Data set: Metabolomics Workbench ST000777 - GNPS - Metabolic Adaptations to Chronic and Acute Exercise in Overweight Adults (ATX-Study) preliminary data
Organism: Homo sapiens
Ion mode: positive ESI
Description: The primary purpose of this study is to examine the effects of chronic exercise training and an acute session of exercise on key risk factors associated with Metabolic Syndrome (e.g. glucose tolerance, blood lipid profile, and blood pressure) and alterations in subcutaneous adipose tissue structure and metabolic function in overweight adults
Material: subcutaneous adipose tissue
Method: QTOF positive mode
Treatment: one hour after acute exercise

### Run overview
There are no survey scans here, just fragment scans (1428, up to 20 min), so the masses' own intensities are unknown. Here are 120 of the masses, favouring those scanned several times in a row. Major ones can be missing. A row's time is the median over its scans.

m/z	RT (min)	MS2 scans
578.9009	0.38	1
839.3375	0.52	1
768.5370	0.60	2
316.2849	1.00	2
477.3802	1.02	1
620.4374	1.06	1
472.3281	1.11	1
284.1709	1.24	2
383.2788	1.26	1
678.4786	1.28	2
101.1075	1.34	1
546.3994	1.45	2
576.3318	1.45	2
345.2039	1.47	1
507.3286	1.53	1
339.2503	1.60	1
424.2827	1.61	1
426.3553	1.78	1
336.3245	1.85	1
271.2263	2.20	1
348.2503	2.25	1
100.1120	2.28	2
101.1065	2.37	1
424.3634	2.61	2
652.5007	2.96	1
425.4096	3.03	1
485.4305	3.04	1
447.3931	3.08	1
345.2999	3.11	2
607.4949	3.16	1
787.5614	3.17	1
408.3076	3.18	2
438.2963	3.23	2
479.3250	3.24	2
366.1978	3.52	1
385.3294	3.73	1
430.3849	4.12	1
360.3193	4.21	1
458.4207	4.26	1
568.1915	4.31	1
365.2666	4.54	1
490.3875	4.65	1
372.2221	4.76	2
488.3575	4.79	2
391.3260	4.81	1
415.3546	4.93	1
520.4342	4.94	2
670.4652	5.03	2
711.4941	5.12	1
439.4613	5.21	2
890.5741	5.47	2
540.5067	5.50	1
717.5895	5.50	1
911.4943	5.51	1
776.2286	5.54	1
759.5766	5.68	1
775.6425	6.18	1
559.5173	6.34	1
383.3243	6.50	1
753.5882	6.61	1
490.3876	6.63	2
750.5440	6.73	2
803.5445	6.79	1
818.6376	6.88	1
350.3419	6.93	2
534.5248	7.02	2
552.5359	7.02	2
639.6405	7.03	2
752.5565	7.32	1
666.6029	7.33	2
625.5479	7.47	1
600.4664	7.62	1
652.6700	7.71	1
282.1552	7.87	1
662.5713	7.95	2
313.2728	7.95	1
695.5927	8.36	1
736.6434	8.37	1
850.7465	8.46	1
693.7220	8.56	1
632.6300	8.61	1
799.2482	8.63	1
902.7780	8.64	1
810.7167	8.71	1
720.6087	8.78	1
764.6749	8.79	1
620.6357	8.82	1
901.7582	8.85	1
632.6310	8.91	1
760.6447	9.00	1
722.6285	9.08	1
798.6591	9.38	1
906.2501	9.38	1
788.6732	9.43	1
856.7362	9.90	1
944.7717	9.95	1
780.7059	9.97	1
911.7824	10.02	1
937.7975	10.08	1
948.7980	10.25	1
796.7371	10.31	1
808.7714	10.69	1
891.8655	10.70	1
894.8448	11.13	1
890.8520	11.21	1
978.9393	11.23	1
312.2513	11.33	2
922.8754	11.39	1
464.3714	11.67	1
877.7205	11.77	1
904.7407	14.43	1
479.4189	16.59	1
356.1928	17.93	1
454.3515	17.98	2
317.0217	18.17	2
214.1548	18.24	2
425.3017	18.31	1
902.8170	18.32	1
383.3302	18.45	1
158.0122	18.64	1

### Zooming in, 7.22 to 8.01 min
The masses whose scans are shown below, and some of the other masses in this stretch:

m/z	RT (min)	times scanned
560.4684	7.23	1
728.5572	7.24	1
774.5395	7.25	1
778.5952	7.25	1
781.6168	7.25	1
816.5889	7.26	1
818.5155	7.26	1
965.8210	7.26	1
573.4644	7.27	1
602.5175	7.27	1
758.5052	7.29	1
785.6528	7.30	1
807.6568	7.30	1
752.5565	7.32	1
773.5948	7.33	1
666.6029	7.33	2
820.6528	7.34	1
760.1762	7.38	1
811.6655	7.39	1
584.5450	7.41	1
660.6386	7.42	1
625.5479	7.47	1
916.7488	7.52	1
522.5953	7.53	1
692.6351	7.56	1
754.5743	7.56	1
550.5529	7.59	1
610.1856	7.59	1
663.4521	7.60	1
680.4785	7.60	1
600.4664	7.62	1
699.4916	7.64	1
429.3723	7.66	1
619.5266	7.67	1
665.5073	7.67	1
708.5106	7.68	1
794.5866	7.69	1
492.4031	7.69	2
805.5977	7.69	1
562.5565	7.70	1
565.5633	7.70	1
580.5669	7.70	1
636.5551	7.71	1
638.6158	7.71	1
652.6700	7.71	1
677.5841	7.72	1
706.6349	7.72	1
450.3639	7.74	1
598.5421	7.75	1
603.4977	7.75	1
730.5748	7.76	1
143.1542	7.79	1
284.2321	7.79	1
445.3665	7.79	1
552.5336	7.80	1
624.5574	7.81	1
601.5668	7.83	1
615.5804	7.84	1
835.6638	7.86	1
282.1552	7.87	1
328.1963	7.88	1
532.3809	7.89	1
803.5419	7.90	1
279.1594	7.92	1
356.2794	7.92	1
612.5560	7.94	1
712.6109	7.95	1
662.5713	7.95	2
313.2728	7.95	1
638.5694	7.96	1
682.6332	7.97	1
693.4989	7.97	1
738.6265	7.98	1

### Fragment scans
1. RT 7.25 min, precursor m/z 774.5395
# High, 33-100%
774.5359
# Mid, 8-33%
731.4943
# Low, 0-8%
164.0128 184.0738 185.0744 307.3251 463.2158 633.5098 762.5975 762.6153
Ion formula C43H78NNaO7P+; adduct and structure open. Another ion of the same compound would help confirm this.

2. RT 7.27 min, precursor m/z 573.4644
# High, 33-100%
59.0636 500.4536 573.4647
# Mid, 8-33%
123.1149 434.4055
Tentative composition C35H66KO3+. Another ion of the same compound would help confirm this.

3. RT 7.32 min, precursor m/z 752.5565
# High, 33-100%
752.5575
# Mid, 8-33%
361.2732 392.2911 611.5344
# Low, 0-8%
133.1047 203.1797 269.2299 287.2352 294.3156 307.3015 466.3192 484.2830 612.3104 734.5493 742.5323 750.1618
Lipid PE O-38:5 (C43H78NO7P, [M+H]+); chains and positions are not fixed.
Peaks: 203.1797 = C15H23+; 294.3156 = C20H40N+; 361.2732 = C23H37O3+; 392.2911 = C20H43NO4P+; 484.2830 = C25H43NO6P+; 734.5493 = C43H77NO6P+ (loss of H2O); 752.5575 = precursor

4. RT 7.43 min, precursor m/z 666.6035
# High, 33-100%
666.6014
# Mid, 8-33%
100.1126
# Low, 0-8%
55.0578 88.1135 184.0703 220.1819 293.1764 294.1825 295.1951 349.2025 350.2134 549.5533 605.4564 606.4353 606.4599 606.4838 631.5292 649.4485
Low-mass fragments fit 100.1126 C6H14N+. Ranked ion formulas (unconfirmed): C41H80NO5+ 0.27. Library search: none.

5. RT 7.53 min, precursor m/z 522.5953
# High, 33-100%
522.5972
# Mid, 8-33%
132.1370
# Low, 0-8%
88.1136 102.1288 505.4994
Tentative composition C36H76N+.

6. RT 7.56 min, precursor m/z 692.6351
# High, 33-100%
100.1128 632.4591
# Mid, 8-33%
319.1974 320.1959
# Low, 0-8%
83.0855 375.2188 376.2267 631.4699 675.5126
Low-mass fragments fit 100.1128 C6H14N+, 83.0855 C6H11+. No confident formula. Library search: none.

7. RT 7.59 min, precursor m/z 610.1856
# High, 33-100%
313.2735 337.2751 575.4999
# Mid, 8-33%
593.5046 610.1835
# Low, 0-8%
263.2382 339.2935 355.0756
Reads as siloxane background ion. A better scan would help confirm this.

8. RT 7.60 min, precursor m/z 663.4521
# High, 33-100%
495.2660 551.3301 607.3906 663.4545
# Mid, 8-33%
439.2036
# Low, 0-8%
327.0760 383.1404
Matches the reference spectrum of Tris(2,4-di-tert-butylphenyl)phosphate. Formula C42H63O4P, ion [M+H]+, structure CC(C)(C)c1ccc(OP(=O)(Oc2ccc(C(C)(C)C)cc2C(C)(C)C)Oc2ccc(C(C)(C)C)cc2C(C)(C)C)c(C(C)(C)C)c1. Compound class: Organic phosphoric acids and derivatives.
Peaks: 383.1404 = C22H24O4P+; 439.2036 = C26H32O4P+; 495.2660 = C30H40O4P+ (loss of C12H24); 551.3301 = C34H48O4P+ (loss of C8H16); 607.3906 = C38H56O4P+ (loss of C4H8); 663.4545 = precursor

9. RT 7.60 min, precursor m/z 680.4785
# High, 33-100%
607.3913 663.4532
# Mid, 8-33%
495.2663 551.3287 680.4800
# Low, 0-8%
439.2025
Appears at about the same time as scan 8, and together they fit one molecule, C42H63O4P, as [M+H]+ there and [M+NH4]+ here. Likely Tris(2,4-di-tert-butylphenyl)phosphate, CC(C)(C)c1ccc(OP(=O)(Oc2ccc(C(C)(C)C)cc2C(C)(C)C)Oc2ccc(C(C)(C)C)cc2C(C)(C)C)c(C(C)(C)C)c1 or a close isomer (C42H63O4P, [M+NH4]+). Likely class: Organic phosphoric acids and derivatives.
Candidates for C42H63O4P [M+NH4]+, with the chance of each: Tris(2,4-di-tert-butylphenyl)phosphate, CC(C)(C)c1ccc(OP(=O)(Oc2ccc(C(C)(C)C)cc2C(C)(C)C)Oc2ccc(C(C)(C)C)cc2C(C)(C)C)c(C(C)(C)C)c1 44%; tris(3,5-ditert-butylphenyl) phosphate, CC(C)(C)c1cc(OP(=O)(Oc2cc(C(C)(C)C)cc(C(C)(C)C)c2)Oc2cc(C(C)(C)C)cc(C(C)(C)C)c2)cc(C(C)(C)C)c1 4%; not listed 52%
Peaks: 439.2025 = C26H32O4P+; 495.2663 = C30H40O4P+ (loss of C12H27N); 551.3287 = C34H48O4P+ (loss of C8H19N); 607.3913 = C38H56O4P+ (loss of C4H11N); 663.4532 = C42H64O4P+ (loss of NH3); 680.4800 = precursor

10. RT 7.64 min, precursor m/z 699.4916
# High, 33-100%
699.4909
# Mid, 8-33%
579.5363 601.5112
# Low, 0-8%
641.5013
Likely the lipid PA 34:0 (C37H73O8P, [M+Na]+).

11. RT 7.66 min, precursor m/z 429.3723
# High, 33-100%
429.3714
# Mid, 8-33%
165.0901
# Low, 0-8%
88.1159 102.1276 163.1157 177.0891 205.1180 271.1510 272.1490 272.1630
Ion formula C29H49O2+; adduct and structure open. A better scan would help confirm this.

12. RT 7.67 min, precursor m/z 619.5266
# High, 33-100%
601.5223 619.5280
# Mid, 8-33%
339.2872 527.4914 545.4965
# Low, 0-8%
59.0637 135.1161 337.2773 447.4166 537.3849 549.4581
Tentative composition C39H71O5+.
Peaks: 135.1161 = C10H15+; 545.4965 = C36H65O3+ (loss of C3H6O2); 601.5223 = C39H69O4+ (loss of H2O); 619.5280 = precursor

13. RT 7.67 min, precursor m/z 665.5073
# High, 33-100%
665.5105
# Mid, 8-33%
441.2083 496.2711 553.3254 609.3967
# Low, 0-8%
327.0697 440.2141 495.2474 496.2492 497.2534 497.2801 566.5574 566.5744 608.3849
Ion formula C41H70NaO5+; adduct and structure open. Another ion of the same compound would help confirm this.

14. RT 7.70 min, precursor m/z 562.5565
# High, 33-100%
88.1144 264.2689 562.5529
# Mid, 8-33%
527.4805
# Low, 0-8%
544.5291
Tentative composition C37H72NO2+. Another ion of the same compound would help confirm this.
Peaks: 264.2689 = C18H34N+; 562.5529 = precursor

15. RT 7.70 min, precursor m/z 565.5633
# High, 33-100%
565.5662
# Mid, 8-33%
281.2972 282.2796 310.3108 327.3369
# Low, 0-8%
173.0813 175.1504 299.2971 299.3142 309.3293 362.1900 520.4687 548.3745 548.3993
Likely N-[2-(hexadecanoylamino)ethyl]octadecanamide, CCCCCCCCCCCCCCCCCC(=O)NCCNC(=O)CCCCCCCCCCCCCCC or a close isomer (C36H72N2O2, [M+H]+). Likely class: Fatty Acyls. A better scan would help confirm this.
Peaks: 281.2972 = C18H37N2+; 282.2796 = C18H36NO+; 310.3108 = C20H40NO+; 327.3369 = C20H43N2O+; 565.5662 = precursor

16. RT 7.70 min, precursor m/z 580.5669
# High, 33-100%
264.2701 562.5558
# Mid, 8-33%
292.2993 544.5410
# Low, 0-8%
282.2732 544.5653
Tentatively the lipid Cer 37:1;O2 (C37H73NO3, [M+H]+).
Peaks: 264.2701 = C18H34N+; 292.2993 = C20H38N+; 562.5558 = C37H72NO2+ (loss of H2O)

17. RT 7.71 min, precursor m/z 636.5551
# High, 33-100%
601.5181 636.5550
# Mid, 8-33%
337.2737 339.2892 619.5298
Level 3: DG 18:1_18:2 | C39H70O5 | [M+NH4]+.
Peaks: 337.2737 = C21H37O3+; 339.2892 = C21H39O3+; 601.5181 = C39H69O4+ (loss of H2O + NH3); 619.5298 = C39H71O5+ (loss of NH3); 636.5550 = precursor

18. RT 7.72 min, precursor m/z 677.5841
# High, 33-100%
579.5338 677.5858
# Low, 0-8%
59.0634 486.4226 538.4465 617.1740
Tentative composition C41H77N2O5+. Another ion of the same compound would help confirm this.
Peaks: 538.4465 = C32H60NO5+ (loss of C9H17N); 579.5338 = C37H71O4+ (loss of C4H6N2O); 677.5858 = precursor

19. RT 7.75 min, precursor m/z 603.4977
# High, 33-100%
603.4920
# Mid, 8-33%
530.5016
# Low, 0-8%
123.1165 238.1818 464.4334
Tentative composition C36H68NaO5+.
Peaks: 123.1165 = C9H15+; 603.4920 = precursor

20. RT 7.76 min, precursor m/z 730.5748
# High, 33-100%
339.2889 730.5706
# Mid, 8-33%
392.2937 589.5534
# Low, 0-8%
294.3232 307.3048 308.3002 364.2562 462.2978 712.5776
Tentatively the lipid PE O-36:2 (C41H80NO7P, [M+H]+).
Peaks: 339.2889 = C21H39O3+; 462.2978 = C23H45NO6P+; 589.5534 = C39H73O3+ (loss of C2H8NO4P); 730.5706 = precursor

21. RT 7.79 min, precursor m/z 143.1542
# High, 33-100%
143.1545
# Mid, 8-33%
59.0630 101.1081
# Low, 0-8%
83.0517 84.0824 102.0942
C8H19N2+; most likely C8H18N2 as [M+H]+. No structure assigned.

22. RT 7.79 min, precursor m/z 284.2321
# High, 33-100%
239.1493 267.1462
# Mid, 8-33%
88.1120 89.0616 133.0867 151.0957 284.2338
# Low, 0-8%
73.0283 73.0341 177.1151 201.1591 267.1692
Low-mass fragments fit 88.1120 C5H14N+, 73.0283 C3H5O2+. No confident formula. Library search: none.

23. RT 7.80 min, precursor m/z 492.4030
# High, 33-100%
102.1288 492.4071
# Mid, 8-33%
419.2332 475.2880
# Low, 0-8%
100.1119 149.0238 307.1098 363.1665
Ranked ion formulas (unconfirmed): C30H54NO4+ 0.63. Top candidate: [M+H]+ of C30H53NO4. Under C30H54NO4+: fragments: 149.0238 C8H5O3+, 102.1288 C6H16N+, 100.1119 C6H14N+. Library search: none.

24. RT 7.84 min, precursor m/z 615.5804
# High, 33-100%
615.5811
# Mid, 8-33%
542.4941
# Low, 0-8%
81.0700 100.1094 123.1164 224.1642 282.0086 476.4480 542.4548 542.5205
Ranked ion formulas (unconfirmed): C40H75N2O2+ 0.62. Under C40H75N2O2+: fragments: 542.4941 C36H64NO2+, 476.4480 C31H58NO2+, 224.1642 C13H22NO2+, 123.1164 C9H15+, 81.0700 C6H9+. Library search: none.

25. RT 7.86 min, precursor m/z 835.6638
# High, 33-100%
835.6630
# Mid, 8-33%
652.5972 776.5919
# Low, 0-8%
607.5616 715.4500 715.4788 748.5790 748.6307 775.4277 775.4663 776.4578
Likely the lipid SM 42:2;O2 (C47H93N2O6P, [M+Na]+).
Peaks: 776.5919 = C44H84NNaO6P+ (loss of C3H9N); 835.6630 = precursor

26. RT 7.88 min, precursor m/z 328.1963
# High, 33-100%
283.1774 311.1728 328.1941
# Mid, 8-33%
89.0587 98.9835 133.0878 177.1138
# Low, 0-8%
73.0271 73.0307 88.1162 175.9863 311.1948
Neutral losses: CH3NO to 283.1774. No confident formula. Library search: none.

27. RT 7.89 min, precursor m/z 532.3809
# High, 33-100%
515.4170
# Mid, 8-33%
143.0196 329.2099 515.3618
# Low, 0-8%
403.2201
Tentative composition C28H54NO8+.

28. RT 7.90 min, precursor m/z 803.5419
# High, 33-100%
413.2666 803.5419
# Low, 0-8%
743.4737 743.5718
Tentative composition C48H76NaO8+. Likely class: Steroids and steroid derivatives.

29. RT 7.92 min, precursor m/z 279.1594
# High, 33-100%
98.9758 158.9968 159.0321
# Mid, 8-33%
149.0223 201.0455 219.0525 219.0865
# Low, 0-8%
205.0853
Reads as calcium adduct ion (CaC10H27N2O4+).

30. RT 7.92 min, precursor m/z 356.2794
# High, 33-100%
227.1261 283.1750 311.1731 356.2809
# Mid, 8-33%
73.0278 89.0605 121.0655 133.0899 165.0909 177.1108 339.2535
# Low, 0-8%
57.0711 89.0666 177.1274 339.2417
Ion formula C20H38NO4+; adduct and structure open.

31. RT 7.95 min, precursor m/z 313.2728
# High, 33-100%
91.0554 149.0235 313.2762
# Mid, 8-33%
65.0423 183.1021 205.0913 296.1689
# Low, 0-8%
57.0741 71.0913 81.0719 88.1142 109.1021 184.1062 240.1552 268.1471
Ion formula C19H37O3+; adduct and structure open. A better scan would help confirm this.

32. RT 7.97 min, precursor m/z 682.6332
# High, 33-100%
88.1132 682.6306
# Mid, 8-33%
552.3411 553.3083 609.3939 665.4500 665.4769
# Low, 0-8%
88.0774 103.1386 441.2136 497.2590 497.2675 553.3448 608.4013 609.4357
C42H84NO5+; most likely C42H83NO5 as [M+H]+. No structure assigned.

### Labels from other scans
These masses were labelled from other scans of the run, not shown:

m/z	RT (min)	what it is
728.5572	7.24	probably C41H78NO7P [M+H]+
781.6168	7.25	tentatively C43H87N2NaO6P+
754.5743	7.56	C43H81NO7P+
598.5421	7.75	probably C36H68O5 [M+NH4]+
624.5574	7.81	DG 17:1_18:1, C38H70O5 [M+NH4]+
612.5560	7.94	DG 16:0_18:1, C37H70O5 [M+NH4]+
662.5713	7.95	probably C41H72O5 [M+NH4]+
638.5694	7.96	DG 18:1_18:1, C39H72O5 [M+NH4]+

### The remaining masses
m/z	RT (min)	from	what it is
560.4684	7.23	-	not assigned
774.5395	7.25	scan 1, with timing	probably [M+Na]+ of the molecule that gives 752.5565 (PE O-38:5)
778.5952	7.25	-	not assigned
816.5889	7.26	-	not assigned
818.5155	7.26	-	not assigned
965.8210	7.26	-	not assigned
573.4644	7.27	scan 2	tentatively C35H66KO3+
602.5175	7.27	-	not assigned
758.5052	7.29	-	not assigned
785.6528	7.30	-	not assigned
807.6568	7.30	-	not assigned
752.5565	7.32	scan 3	PE O-38:5, C43H78NO7P [M+H]+
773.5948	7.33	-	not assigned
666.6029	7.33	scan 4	not assigned
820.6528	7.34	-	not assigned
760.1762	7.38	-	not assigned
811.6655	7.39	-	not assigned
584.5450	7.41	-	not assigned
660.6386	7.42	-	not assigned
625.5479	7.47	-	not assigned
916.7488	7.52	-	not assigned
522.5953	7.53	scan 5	tentatively C36H76N+
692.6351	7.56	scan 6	not assigned
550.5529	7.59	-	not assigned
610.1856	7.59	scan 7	probably a siloxane background ion
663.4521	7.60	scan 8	putatively Tris(2,4-di-tert-butylphenyl)phosphate, C42H63O4P [M+H]+, usually a lab contaminant
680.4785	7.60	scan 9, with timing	probably [M+NH4]+ of the molecule that gives 663.4521 (putatively Tris(2,4-di-tert-butylphenyl)phosphate), usually a lab contaminant
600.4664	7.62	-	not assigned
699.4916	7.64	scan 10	likely PA 34:0, C37H73O8P [M+Na]+
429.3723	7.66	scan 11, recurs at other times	probably C29H49O2+ (perhaps background, or a peak's tail)
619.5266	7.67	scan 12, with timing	probably [M+H]+ of the molecule that gives 636.5551 (DG 18:1_18:2)
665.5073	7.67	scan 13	probably C41H70NaO5+
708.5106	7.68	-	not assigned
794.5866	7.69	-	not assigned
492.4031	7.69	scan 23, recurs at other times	not assigned (perhaps background, or a peak's tail)
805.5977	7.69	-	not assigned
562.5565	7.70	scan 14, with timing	probably [M+H-H2O]+ of the molecule that gives 580.5669 (tentatively Cer 37:1;O2)
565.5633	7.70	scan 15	likely N-[2-(hexadecanoylamino)ethyl]octadecanamide or an isomer, C36H72N2O2 [M+H]+, usually a lab contaminant
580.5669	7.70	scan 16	tentatively Cer 37:1;O2, C37H73NO3 [M+H]+
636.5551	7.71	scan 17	DG 18:1_18:2, C39H70O5 [M+NH4]+
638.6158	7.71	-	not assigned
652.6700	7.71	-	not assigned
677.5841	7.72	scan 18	tentatively C41H77N2O5+
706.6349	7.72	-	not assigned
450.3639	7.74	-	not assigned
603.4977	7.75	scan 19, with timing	probably [M+Na]+ of the molecule that gives 598.5421 (C36H68O5)
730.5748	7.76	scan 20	tentatively PE O-36:2, C41H80NO7P [M+H]+
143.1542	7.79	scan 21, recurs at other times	probably C8H18N2 [M+H]+ (perhaps background, or a peak's tail)
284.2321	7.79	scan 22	not assigned
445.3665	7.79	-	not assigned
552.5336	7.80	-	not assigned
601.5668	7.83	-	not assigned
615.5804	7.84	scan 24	not assigned
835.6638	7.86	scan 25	likely SM 42:2;O2, C47H93N2O6P [M+Na]+
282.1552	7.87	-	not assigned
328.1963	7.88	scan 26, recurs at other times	not assigned (perhaps background, or a peak's tail)
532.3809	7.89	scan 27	tentatively C28H54NO8+
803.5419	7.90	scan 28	tentatively C48H76NaO8+
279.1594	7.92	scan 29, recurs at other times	probably a calcium adduct ion (perhaps background, or a peak's tail)
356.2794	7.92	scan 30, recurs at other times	probably C20H38NO4+ (perhaps background, or a peak's tail)
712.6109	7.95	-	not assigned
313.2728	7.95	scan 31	probably C19H37O3+
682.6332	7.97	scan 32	probably C42H83NO5 [M+H]+
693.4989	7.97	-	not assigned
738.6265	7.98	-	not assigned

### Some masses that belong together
- At 7.32 min, 2 masses probably come from one molecule, PE O-38:5 (C43H78NO7P): 752.5565 [M+H]+ and 774.5395 [M+Na]+.
- At 7.60 min, 2 masses probably come from one molecule, putatively Tris(2,4-di-tert-butylphenyl)phosphate (C42H63O4P), usually a lab contaminant: 663.4521 [M+H]+ and 680.4785 [M+NH4]+.
- At 7.70 min, 2 masses probably come from one molecule, tentatively Cer 37:1;O2 (C37H73NO3): 580.5669 [M+H]+ and 562.5565 [M+H-H2O]+.
- At 7.71 min, 2 masses probably come from one molecule, DG 18:1_18:2 (C39H70O5): 636.5551 [M+NH4]+ and 619.5266 [M+H]+.
- At 7.75 min, 2 masses probably come from one molecule, C36H68O5: 598.5421 [M+NH4]+ and 603.4977 [M+Na]+.